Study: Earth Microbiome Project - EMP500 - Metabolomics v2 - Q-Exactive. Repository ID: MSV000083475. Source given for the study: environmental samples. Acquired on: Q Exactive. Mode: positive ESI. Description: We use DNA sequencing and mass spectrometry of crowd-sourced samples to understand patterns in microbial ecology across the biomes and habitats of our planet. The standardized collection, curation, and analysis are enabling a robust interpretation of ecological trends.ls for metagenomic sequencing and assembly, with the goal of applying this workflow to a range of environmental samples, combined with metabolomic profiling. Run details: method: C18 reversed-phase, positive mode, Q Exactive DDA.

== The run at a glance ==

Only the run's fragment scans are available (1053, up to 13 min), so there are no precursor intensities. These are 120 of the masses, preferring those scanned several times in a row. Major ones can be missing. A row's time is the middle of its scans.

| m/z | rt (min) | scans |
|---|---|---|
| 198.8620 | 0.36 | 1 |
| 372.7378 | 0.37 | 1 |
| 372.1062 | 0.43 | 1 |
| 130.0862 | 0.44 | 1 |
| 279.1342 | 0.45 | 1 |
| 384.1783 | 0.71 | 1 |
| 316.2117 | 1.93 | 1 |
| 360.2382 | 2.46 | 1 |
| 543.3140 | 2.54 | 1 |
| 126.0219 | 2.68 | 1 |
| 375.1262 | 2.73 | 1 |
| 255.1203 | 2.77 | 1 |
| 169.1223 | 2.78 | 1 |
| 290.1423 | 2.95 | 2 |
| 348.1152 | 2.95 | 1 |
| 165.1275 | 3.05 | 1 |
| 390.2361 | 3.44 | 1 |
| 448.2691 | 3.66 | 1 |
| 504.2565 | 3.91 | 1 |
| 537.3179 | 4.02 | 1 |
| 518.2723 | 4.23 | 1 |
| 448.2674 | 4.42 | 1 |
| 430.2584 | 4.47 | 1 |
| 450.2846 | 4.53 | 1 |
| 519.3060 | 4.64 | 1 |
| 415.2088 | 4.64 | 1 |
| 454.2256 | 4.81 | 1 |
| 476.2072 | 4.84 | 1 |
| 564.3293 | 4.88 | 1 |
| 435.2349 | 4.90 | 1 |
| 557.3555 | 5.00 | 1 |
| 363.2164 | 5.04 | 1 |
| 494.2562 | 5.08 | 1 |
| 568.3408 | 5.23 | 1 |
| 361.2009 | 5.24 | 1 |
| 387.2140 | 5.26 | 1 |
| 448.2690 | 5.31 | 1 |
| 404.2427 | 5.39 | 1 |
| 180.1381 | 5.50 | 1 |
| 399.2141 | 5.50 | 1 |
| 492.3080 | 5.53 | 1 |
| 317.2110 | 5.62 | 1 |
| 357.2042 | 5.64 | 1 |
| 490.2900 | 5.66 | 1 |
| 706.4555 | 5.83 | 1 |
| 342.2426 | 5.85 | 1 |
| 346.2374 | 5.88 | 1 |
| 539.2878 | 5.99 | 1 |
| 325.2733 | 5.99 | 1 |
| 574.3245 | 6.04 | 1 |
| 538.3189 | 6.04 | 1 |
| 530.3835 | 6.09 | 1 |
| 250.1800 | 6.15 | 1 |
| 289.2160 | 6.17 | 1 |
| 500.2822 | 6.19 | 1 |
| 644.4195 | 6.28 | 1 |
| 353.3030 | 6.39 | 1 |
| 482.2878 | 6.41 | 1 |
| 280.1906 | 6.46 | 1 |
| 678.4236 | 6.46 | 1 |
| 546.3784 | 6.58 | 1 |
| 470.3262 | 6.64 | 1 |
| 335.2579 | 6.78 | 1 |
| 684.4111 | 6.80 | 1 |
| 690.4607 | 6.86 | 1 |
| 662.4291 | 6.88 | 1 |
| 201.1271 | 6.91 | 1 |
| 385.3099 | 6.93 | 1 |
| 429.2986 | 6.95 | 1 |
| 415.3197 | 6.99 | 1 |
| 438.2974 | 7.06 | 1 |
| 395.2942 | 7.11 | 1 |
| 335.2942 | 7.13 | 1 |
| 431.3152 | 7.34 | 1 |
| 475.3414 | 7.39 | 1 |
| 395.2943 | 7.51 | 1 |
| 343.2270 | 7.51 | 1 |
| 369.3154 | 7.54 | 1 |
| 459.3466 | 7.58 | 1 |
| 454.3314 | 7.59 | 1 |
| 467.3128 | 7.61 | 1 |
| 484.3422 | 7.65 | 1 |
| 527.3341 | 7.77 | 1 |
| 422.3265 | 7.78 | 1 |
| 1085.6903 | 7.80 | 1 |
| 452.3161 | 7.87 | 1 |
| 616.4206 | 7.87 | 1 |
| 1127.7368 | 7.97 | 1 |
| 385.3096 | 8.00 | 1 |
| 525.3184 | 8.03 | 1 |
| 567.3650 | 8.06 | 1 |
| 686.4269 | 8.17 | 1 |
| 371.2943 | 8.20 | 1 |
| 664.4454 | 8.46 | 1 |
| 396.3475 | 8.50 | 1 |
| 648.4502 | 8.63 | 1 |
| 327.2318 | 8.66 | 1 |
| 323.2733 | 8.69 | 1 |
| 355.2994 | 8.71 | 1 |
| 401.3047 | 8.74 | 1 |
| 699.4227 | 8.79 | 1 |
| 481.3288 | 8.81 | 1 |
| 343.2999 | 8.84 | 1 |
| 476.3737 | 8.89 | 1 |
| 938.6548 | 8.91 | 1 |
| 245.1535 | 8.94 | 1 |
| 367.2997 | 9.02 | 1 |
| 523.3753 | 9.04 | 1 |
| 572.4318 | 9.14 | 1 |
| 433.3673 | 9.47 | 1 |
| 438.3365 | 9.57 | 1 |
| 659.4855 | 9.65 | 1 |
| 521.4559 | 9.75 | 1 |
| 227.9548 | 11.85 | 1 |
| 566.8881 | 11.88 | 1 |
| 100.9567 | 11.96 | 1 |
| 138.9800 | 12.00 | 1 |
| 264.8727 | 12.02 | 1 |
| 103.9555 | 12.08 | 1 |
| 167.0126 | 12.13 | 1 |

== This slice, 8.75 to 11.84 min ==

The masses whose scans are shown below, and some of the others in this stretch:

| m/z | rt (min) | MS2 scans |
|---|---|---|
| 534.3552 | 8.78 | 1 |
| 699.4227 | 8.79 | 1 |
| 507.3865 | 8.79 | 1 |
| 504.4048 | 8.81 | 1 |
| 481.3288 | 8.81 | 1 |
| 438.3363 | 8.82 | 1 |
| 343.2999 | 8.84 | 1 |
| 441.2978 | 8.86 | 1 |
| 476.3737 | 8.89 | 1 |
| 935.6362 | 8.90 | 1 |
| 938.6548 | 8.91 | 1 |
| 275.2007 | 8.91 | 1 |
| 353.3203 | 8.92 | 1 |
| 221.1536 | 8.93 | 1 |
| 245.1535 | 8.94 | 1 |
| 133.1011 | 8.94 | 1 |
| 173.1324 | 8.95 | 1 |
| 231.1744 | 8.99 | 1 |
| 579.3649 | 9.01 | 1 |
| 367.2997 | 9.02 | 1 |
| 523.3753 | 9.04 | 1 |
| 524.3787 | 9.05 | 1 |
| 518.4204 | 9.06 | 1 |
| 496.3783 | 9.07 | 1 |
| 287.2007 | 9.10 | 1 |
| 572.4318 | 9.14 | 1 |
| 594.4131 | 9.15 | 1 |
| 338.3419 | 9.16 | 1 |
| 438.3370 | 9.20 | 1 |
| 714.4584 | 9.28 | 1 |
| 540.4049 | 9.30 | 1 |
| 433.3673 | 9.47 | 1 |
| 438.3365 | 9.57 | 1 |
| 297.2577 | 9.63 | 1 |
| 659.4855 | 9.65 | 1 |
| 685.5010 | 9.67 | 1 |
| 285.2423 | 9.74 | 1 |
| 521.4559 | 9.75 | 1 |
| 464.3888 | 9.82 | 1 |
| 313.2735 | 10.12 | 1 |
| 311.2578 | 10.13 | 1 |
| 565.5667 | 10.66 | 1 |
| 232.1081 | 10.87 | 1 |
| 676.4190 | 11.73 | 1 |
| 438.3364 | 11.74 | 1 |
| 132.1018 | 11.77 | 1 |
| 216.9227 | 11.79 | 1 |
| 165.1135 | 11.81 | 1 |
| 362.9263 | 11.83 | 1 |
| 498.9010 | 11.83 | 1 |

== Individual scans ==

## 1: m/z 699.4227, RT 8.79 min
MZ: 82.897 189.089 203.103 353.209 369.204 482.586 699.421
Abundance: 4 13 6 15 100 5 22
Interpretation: Ranked ion formulas (unconfirmed): C42H60NaO7+, score 0.18.

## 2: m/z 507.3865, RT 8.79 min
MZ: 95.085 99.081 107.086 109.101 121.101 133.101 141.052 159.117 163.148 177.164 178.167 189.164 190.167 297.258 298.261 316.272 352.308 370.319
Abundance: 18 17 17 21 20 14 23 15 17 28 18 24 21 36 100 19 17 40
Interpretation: Ion formula probably C30H52NO5+. What was isolated is the M+1 isotope of that ion.

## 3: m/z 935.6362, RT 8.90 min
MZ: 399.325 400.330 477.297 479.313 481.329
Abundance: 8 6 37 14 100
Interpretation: Ion formula probably C58H88NaO8+. This ion alone may not settle the call.
Fragment ions:
m/z 481.329 C29H46NaO4+
m/z 479.313 C29H44NaO4+
m/z 477.297 C29H42NaO4+
m/z 399.325 C27H43O2+

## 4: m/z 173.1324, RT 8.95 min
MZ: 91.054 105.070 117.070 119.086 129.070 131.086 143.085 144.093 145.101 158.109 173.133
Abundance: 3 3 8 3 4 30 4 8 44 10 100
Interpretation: The ion is C13H17+.
Fragment ions:
m/z 173.133 precursor
m/z 158.109 C12H14+•
m/z 145.101 C11H13+ (C2H4 lost)
m/z 144.093 C11H12+•
m/z 143.085 C11H11+ (C2H6 lost)
m/z 131.086 C10H11+ (C3H6 lost)
m/z 129.070 C10H9+ (C3H8 lost)
m/z 119.086 C9H11+ (C4H6 lost)
m/z 117.070 C9H9+ (C4H8 lost)
m/z 105.070 C8H9+ (C5H8 lost)
m/z 91.054 C7H7+ (C6H10 lost)

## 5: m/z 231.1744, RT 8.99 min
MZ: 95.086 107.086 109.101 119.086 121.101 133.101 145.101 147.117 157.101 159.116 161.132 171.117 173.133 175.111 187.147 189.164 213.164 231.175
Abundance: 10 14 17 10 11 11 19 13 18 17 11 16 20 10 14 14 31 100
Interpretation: The ion is C16H23O+.
Fragment ions:
m/z 231.175 precursor
m/z 213.164 C16H21+ (H2O lost)
m/z 189.164 C14H21+ (C2H2O lost)
m/z 187.147 C14H19+ (C2H4O lost)
m/z 175.111 C12H15O+ (C4H8 lost)
m/z 173.133 C13H17+ (C3H6O lost)
m/z 171.117 C13H15+ (C3H8O lost)
m/z 161.132 C12H17+ (C4H6O lost)
m/z 159.116 C12H15+ (C4H8O lost)
m/z 157.101 C12H13+ (C4H10O lost)
m/z 147.117 C11H15+ (C5H8O lost)
m/z 145.101 C11H13+ (C5H10O lost)
m/z 119.086 C9H11+
m/z 109.101 C8H13+
m/z 107.086 C8H11+
m/z 95.086 C7H11+

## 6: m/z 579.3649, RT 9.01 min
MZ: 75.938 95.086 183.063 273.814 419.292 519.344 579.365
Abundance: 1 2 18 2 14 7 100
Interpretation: The ion is C34H52NaO6+.
Fragment ions:
m/z 579.365 precursor
m/z 519.344 C32H48NaO4+ (C2H4O2 lost)
m/z 419.292 C27H40NaO2+
m/z 183.063 C7H12NaO4+
m/z 95.086 C7H11+
Ranked candidates for C34H52O6 [M+Na]+:
CCOC(=O)C(C)CC(=O)OC1CC2C3(C)CCCC(C)(CC)C3CCC2(C)C2CC=C(C(C)=O)C(C=O)C12C (27%)
CCC(CC(=O)OC1CC2C3(C)CCCC(C)(CC)C3CCC2(C)C2CC=C(C(C)=O)C(C=O)C12C)OC(C)=O (20%)
CCC(=O)OC(C)CC(=O)OC1CC2C3(C)CCCC(C)(CC)C3CCC2(C)C2CC=C(C(C)=O)C(C=O)C12C (7%)
not listed (46%)

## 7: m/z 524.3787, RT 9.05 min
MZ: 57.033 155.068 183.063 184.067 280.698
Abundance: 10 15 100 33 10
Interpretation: Ion formula probably C32H52NaO4+. What was isolated is the M+1 isotope of that ion.

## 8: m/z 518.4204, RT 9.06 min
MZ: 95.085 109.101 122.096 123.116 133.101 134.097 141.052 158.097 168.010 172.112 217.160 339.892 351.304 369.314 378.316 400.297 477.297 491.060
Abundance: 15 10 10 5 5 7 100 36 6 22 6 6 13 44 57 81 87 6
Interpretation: Ion formula probably C32H56NO4+. This ion alone may not settle the call.

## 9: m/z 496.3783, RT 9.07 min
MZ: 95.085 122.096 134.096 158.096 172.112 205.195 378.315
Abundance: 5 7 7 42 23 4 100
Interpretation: The ion is C32H50NO3+.
Fragment ions:
m/z 378.315 C27H40N+
m/z 205.195 C15H25+
m/z 172.112 C12H14N+
m/z 158.096 C11H12N+
m/z 134.096 C9H12N+
m/z 122.096 C8H12N+
m/z 95.085 C7H11+

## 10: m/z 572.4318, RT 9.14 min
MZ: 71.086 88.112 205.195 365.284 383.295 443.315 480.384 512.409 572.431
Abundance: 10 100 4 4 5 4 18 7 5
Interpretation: Small ions: 88.112 C5H14N+, 71.086 C5H11+. Ranked ion formulas (unconfirmed): C35H58NO5+, score 0.42.

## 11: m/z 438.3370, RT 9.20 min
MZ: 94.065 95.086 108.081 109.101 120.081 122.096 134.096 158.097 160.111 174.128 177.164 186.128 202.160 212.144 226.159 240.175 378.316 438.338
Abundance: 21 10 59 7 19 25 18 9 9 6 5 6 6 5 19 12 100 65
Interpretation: The ion is C29H44NO2+.
Fragment ions:
m/z 438.338 precursor
m/z 378.316 C27H40N+ (C2H4O2 lost)
m/z 240.175 C17H22N+
m/z 226.159 C16H20N+
m/z 212.144 C15H18N+
m/z 202.160 C14H20N+
m/z 186.128 C13H16N+
m/z 177.164 C13H21+
m/z 174.128 C12H16N+
m/z 160.111 C11H14N+
m/z 158.097 C11H12N+
m/z 134.096 C9H12N+
m/z 122.096 C8H12N+
m/z 120.081 C8H10N+
m/z 109.101 C8H13+
m/z 108.081 C7H10N+
m/z 95.086 C7H11+
m/z 94.065 C6H8N+

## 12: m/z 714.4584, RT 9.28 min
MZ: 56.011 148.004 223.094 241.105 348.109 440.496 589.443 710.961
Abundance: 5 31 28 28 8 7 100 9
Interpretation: Ranked ion formulas (unconfirmed): C36H69NNaO9S+, score 0.53. Top candidate: [M+Na]+ of C36H69NO9S. Assuming C36H69NNaO9S+: assigned product ions: 589.443 C34H62NaO6+, 348.109 C12H23NNaO7S+, 223.094 C10H16NaO4+, 148.004 C2H7NNaO3S+.

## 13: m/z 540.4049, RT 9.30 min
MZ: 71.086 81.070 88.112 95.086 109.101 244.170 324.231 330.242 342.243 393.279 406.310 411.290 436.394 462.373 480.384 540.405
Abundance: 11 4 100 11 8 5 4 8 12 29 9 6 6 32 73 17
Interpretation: The ion is C34H54NO4+.
Fragment ions:
m/z 540.405 precursor
m/z 480.384 C32H50NO2+ (C2H4O2 lost)
m/z 462.373 C32H48NO+ (C2H6O3 lost)
m/z 436.394 C31H50N+
m/z 411.290 C27H39O3+
m/z 406.310 C28H40NO+
m/z 393.279 C27H37O2+
m/z 342.243 C22H32NO2+
m/z 330.242 C21H32NO2+
m/z 324.231 C22H30NO+
m/z 244.170 C16H22NO+
m/z 109.101 C8H13+
m/z 95.086 C7H11+
m/z 88.112 C5H14N+
m/z 81.070 C6H9+
m/z 71.086 C5H11+

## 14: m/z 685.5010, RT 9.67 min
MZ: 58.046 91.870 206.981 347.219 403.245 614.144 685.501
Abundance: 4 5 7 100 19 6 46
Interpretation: Ranked ion formulas (unconfirmed): C40H70NaO7+, score 0.17.

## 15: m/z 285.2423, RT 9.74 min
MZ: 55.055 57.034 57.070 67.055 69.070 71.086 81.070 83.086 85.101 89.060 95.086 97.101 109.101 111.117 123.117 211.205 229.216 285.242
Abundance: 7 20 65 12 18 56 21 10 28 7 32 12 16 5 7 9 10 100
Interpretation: The ion is C17H33O3+.
Fragment ions:
m/z 285.242 precursor
m/z 229.216 C14H29O2+ (C3H4O lost)
m/z 211.205 C14H27O+ (C3H6O2 lost)
m/z 111.117 C8H15+
m/z 109.101 C8H13+
m/z 97.101 C7H13+
m/z 95.086 C7H11+
m/z 85.101 C6H13+
m/z 83.086 C6H11+
m/z 81.070 C6H9+
m/z 71.086 C5H11+
m/z 69.070 C5H9+
m/z 67.055 C5H7+
m/z 57.070 C4H9+
m/z 57.034 C3H5O+
m/z 55.055 C4H7+

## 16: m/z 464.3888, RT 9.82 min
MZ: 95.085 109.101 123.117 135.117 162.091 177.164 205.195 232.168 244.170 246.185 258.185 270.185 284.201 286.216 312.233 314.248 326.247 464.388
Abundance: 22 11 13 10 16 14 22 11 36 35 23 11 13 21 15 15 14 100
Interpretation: Ranked ion formulas (unconfirmed): C32H50NO+, score 0.85. Assuming C32H50NO+: peaks explained: 326.247 C22H32NO+, 314.248 C21H32NO+, 312.233 C21H30NO+, 286.216 C19H28NO+, 284.201 C19H26NO+, 270.185 C18H24NO+, 258.185 C17H24NO+, 246.185 C16H24NO+, 244.170 C16H22NO+, 205.195 C15H25+, 177.164 C13H21+, 162.091 C10H12NO+, 109.101 C8H13+, 95.085 C7H11+.

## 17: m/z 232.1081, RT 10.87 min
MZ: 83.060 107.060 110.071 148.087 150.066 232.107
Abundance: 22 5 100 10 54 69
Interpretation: The ion is C12H14N3O2+.
Fragment ions:
m/z 232.107 precursor
m/z 150.066 C7H8N3O+ (C5H6O lost)
m/z 148.087 C8H10N3+ (C4H4O2 lost)
m/z 110.071 C5H8N3+
m/z 107.060 C6H7N2+
m/z 83.060 C4H7N2+

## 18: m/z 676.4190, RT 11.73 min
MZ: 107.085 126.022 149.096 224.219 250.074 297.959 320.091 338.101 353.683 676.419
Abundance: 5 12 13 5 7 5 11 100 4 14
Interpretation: Small ions: 149.096 C10H13O+, 107.085 C8H11+.

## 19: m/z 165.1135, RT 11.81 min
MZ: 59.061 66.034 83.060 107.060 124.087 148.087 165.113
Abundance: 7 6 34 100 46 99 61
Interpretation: The ion is C8H13N4+.
Fragment ions:
m/z 165.113 precursor
m/z 148.087 C8H10N3+ (NH3 lost)
m/z 124.087 C6H10N3+ (C2H3N lost)
m/z 107.060 C6H7N2+ (C2H6N2 lost)
m/z 83.060 C4H7N2+ (C4H6N2 lost)
m/z 66.034 C4H4N+ (C4H9N3 lost)
m/z 59.061 C2H7N2+

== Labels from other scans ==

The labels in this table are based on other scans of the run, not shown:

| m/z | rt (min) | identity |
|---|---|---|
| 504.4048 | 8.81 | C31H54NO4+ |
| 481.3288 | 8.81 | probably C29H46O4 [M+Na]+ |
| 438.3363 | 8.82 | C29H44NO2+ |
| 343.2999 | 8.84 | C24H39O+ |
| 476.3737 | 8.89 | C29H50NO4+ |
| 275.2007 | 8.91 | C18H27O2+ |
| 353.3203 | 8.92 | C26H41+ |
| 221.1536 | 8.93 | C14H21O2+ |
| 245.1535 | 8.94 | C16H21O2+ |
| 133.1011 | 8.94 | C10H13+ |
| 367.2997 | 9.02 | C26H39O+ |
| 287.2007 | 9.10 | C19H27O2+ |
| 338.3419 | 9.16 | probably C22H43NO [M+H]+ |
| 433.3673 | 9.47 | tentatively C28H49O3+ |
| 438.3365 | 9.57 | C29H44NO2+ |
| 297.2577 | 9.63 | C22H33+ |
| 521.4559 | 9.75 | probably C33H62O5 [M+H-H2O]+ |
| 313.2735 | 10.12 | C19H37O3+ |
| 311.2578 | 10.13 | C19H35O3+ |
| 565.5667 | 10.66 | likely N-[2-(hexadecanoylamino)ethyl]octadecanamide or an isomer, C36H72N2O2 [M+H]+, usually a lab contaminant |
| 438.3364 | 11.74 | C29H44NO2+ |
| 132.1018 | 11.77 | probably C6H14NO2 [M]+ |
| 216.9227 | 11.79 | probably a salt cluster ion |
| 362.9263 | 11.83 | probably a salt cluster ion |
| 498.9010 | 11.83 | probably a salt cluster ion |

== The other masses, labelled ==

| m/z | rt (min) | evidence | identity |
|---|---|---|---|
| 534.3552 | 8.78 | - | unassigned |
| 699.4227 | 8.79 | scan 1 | unassigned |
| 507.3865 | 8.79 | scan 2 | perhaps an isotope peak of C30H52NO5+ |
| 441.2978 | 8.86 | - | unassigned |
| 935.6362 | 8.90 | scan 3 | tentatively C58H88NaO8+ |
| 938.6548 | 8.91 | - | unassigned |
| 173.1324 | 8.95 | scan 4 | C13H17+ |
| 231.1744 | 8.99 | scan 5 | C16H23O+ |
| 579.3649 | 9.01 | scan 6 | C34H52NaO6+ |
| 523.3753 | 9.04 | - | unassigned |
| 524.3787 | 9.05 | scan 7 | perhaps an isotope peak of C32H52NaO4+ |
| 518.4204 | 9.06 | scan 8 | tentatively C32H56NO4+ |
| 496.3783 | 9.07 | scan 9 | C32H50NO3+ |
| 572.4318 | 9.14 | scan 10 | unassigned |
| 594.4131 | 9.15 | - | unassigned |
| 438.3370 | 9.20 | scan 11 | C29H44NO2+ |
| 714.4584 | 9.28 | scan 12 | unassigned |
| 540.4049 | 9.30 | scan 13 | C34H54NO4+ |
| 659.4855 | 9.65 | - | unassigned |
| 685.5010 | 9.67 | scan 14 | unassigned |
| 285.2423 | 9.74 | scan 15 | C17H33O3+ |
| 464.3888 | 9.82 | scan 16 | unassigned |
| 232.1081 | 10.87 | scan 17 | C12H14N3O2+ |
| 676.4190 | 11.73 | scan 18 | unassigned |
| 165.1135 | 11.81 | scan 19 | C8H13N4+ |